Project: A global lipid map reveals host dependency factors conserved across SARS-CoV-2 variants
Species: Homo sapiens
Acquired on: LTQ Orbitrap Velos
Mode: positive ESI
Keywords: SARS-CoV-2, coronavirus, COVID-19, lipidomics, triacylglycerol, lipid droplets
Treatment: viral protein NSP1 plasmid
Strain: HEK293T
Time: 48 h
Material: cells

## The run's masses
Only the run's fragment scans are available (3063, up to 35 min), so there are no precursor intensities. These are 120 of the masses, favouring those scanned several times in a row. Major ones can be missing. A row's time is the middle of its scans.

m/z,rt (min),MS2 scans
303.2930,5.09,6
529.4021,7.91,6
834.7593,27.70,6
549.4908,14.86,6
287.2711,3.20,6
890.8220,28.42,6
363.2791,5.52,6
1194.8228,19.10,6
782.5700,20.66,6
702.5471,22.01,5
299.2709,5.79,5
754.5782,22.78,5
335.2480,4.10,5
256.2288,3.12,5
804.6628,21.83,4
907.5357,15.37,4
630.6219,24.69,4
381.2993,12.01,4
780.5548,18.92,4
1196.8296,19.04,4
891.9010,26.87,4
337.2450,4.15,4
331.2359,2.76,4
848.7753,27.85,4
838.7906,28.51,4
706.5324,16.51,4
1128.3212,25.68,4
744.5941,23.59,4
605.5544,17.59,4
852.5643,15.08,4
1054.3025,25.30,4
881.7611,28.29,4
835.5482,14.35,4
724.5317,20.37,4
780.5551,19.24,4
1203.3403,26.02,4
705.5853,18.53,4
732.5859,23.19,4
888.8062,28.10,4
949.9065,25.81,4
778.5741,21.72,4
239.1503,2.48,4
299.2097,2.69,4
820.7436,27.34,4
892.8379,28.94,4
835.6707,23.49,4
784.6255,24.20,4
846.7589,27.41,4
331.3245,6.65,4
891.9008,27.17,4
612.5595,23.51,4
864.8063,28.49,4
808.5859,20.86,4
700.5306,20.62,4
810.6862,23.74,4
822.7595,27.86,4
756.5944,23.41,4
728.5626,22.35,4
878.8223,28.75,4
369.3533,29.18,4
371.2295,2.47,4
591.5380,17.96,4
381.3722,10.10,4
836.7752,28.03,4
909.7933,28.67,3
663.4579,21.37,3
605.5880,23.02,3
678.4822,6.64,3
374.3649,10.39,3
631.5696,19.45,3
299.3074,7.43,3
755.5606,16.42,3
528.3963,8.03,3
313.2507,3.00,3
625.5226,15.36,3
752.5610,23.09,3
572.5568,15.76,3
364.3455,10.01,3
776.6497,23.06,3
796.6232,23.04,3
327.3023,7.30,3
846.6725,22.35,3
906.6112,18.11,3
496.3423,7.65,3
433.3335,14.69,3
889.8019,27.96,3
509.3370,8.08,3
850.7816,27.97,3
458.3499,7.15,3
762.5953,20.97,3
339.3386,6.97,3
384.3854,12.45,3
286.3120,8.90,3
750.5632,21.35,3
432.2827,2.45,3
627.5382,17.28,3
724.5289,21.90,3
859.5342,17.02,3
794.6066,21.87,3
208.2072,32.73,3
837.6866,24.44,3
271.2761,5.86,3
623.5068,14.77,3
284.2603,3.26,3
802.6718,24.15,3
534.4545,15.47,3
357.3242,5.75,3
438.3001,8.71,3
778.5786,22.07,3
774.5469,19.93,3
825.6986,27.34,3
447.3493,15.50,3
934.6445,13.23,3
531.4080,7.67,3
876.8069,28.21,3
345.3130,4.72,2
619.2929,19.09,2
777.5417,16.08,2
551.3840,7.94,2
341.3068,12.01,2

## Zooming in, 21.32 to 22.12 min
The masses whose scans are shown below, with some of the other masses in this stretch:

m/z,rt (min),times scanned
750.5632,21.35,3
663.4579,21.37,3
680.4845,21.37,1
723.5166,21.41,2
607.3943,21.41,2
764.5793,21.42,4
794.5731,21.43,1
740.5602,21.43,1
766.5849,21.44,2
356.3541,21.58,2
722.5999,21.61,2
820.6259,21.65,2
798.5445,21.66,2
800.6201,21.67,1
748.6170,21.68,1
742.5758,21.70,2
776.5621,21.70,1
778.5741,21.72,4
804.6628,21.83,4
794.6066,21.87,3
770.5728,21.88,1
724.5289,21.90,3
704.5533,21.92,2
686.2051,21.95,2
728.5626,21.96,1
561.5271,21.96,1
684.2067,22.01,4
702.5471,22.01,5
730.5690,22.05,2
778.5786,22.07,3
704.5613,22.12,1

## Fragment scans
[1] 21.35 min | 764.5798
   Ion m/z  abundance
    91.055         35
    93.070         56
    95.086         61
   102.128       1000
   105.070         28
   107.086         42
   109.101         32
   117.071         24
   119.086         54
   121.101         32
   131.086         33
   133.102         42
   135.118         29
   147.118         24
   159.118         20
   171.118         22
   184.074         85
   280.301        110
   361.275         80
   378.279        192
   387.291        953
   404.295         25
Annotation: Low-mass fragments fit 119.086 C9H11+, 102.128 C6H16N+, 95.086 C7H11+, 93.070 C7H9+.

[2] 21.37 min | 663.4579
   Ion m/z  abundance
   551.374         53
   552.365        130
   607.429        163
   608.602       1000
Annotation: Composition C42H64O4P+; not identified further. A better scan would help confirm this. Much of the strong signal is not assigned to this ion.

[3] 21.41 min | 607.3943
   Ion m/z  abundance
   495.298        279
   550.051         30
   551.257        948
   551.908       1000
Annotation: Ion formula probably C38H56O4P+. A better scan would help confirm this. Much of the strong signal is not assigned to this ion.

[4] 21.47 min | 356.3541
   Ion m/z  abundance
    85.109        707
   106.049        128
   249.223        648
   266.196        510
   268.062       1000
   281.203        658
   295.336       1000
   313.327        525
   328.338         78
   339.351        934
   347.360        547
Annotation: C22H46NO2+; most likely C22H45NO2 as [M+H]+. No structure assigned.

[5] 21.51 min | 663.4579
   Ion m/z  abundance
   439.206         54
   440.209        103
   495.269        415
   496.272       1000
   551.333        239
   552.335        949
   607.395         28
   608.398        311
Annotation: [M+H]+ of C42H63O4P, probably Tris(2,4-di-tert-butylphenyl)phosphate, CC(C)(C)c1ccc(OP(=O)(Oc2ccc(C(C)(C)C)cc2C(C)(C)C)Oc2ccc(C(C)(C)C)cc2C(C)(C)C)c(C(C)(C)C)c1.

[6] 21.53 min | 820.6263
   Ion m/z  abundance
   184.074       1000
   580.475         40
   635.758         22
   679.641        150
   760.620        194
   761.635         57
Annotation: Level 3: PC O-40:6 | C48H86NO7P | [M+H]+.
Peak formulas, by exact mass:
  760.620 C47H85O5P+•
  679.641 C47H83O2+
  184.074 C5H15NO4P+

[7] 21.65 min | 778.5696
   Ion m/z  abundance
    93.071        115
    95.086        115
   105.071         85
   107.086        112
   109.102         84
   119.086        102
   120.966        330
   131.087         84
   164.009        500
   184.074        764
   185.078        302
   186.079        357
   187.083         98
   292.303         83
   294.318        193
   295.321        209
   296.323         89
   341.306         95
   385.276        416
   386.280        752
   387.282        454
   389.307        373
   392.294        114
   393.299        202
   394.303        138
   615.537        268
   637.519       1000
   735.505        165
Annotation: Ion formula probably C45H79NO7P+. What was isolated is the M+2 isotope of that ion.

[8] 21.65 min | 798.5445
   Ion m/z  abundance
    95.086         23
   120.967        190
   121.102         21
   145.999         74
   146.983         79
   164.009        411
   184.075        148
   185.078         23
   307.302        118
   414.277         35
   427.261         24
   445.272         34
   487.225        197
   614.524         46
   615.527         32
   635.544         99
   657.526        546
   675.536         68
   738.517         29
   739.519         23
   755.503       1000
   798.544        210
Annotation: Composition C45H78NNaO7P+; not identified further. Class: Glycerophospholipids.
Peak formulas, by exact mass:
  798.544 C45H78NNaO7P+ precursor
  755.503 C43H73NaO7P+ (C2H5N lost)
  635.544 C43H71O3+
  487.225 C25H37NaO6P+
  307.302 C21H39O+
  164.009 C2H8NNaO4P+
  146.983 C2H5NaO4P+
  145.999 C2H6NNaO3P+

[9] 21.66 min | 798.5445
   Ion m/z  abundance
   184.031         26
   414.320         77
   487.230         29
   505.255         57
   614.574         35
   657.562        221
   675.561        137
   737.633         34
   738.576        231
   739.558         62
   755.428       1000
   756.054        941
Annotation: Composition C45H78NNaO7P+; not identified further. A better scan would help confirm this. Much of the strong signal is not assigned to this ion.

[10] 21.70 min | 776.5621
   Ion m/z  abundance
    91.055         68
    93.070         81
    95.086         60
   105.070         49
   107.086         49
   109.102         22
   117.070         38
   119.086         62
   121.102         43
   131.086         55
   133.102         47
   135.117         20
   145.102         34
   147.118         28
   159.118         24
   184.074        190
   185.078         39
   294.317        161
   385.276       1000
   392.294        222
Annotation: Composition C45H79NO7P+; not identified further. Class: Glycerophospholipids.
Peak formulas, by exact mass:
  392.294 C20H43NO4P+
  385.276 C25H37O3+
  294.317 C20H40N+
  184.074 C5H15NO4P+
  133.102 C10H13+
  131.086 C10H11+
  121.102 C9H13+
  119.086 C9H11+
  107.086 C8H11+
  105.070 C8H9+
  95.086 C7H11+
  93.070 C7H9+
  91.055 C7H7+

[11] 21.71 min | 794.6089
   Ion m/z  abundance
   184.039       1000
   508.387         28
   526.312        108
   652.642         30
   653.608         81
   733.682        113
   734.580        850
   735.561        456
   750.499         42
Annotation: Ion formula probably C46H85NO7P+. Class: Glycerophospholipids. A better scan would help confirm this.
Peak formulas, by exact mass:
  735.561 C43H78NO6P+•
  184.039 C4H11NO5P+

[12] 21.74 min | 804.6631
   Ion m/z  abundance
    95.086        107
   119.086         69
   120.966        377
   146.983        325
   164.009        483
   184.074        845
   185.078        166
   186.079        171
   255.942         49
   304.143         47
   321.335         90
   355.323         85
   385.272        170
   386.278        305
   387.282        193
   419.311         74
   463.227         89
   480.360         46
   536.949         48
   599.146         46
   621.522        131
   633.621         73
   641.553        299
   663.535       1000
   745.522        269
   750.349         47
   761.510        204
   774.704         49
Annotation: Low-mass fragments fit 119.086 C9H11+, 95.086 C7H11+.

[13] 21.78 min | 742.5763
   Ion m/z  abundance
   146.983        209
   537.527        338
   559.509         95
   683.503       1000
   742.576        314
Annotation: C40H82NNaO7P+; most likely C40H82NO7P as [M+Na]+. No structure assigned. Class: Glycerophospholipids.
Peak formulas, by exact mass:
  742.576 C40H82NNaO7P+ precursor
  683.503 C37H73NaO7P+ (C3H9N lost)
  559.509 C35H68NaO3+
  537.527 C35H69O3+
  146.983 C2H5NaO4P+

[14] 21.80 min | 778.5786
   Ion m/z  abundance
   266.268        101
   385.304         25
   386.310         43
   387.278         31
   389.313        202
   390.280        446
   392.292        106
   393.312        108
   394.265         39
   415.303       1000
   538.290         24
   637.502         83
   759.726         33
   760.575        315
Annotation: Ion formula probably C45H81NO7P+. Class: Glycerophospholipids.
Peak formulas, by exact mass:
  415.303 C30H39O+
  390.280 C20H41NO4P+

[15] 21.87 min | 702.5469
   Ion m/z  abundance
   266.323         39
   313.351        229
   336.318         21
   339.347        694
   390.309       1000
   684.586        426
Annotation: Composition C39H77NO7P+; not identified further. A better scan would help confirm this.

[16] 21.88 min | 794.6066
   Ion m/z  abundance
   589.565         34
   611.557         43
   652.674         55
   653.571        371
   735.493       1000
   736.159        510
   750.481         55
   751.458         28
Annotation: Composition C44H86NNaO7P+; not identified further. A better scan would help confirm this. Much of the strong signal is not assigned to this ion.

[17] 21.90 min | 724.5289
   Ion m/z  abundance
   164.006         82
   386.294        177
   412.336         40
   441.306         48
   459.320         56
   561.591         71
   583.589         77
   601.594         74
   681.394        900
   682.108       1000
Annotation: Composition C39H76NNaO7P+; not identified further. A better scan would help confirm this. Much of the strong signal is not assigned to this ion.

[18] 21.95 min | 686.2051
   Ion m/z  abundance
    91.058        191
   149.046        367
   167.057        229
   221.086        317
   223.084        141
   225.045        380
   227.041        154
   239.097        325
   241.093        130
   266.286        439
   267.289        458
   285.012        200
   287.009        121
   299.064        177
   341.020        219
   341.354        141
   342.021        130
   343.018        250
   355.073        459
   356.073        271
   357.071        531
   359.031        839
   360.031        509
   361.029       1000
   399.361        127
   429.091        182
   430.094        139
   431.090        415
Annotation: Likely siloxane background ion.

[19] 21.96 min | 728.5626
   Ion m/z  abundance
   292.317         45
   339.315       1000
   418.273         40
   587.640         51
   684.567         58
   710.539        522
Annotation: C41H79NO7P+; most likely C41H78NO7P as [M+H]+. No structure assigned. Class: Glycerophospholipids. A better scan would help confirm this.
Peak formulas, by exact mass:
  418.273 C21H41NO5P+

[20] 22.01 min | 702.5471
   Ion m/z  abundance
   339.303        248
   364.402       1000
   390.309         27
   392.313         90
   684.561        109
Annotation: Composition C39H77NO7P+; not identified further. A better scan would help confirm this. Much of the strong signal is not assigned to this ion.

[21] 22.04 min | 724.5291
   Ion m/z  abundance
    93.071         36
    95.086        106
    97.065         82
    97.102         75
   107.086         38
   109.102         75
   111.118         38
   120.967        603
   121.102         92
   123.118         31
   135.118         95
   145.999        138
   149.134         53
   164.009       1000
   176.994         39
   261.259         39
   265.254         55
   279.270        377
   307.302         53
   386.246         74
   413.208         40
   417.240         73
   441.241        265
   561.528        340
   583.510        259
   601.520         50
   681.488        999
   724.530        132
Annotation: C39H76NNaO7P+; most likely C39H76NO7P as [M+Na]+. No structure assigned. Class: Glycerophospholipids.
Peak formulas, by exact mass:
  724.530 C39H76NNaO7P+ precursor
  681.488 C37H71NaO7P+ (C2H5N lost)
  601.520 C37H70NaO4+
  583.510 C37H68NaO3+
  561.528 C37H69O3+
  441.241 C21H39NaO6P+
  417.240 C19H39NaO6P+
  413.208 C19H35NaO6P+
  386.246 C18H38NNaO4P+
  307.302 C21H39O+
  279.270 C19H35O+
  265.254 C18H33O+
  164.009 C2H8NNaO4P+
  149.134 C11H17+
  145.999 C2H6NNaO3P+
  135.118 C10H15+
  121.102 C9H13+
  109.102 C8H13+
  97.102 C7H13+
  97.065 C6H9O+
  95.086 C7H11+

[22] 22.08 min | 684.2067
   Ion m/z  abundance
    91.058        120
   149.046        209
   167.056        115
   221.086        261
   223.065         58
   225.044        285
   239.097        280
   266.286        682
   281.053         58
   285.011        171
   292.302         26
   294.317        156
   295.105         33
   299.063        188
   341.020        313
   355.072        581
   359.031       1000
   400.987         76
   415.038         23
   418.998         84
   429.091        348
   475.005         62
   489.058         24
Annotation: Likely siloxane background ion.

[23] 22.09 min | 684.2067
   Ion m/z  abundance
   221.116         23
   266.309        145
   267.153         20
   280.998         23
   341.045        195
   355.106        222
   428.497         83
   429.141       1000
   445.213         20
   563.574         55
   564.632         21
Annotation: Likely siloxane background ion. A better scan would help confirm this.

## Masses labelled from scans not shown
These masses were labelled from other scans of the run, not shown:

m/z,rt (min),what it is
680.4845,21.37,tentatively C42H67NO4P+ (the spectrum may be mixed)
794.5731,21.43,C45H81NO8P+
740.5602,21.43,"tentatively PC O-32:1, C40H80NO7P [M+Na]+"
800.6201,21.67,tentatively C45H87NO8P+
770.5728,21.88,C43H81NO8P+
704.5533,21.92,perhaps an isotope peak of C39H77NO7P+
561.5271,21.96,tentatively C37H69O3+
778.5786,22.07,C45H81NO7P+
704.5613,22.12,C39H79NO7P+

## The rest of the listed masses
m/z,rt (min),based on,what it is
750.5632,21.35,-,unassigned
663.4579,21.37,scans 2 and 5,"likely Tris(2,4-di-tert-butylphenyl)phosphate, C42H63O4P [M+H]+, usually a lab contaminant"
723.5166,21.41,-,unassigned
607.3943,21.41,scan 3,tentatively C38H56O4P+ (the spectrum may be mixed)
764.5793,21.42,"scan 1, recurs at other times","unassigned (perhaps background, or a peak's tail)"
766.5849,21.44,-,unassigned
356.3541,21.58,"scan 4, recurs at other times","probably C22H45NO2 [M+H]+ (perhaps background, or a peak's tail)"
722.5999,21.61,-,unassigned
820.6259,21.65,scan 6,"PC O-40:6, C48H86NO7P [M+H]+"
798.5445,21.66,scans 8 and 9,C45H78NNaO7P+
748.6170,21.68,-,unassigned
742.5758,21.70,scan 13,probably C40H82NO7P [M+Na]+
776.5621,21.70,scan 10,C45H79NO7P+
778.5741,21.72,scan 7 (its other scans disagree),perhaps an isotope peak of C45H79NO7P+
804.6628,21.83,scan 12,unassigned
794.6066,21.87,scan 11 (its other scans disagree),tentatively C46H85NO7P+
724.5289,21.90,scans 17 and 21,probably C39H76NO7P [M+Na]+
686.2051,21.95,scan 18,probably a siloxane background ion
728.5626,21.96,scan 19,probably C41H78NO7P [M+H]+
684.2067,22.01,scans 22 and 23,probably a siloxane background ion
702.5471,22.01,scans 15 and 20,probably C39H77NO7P+
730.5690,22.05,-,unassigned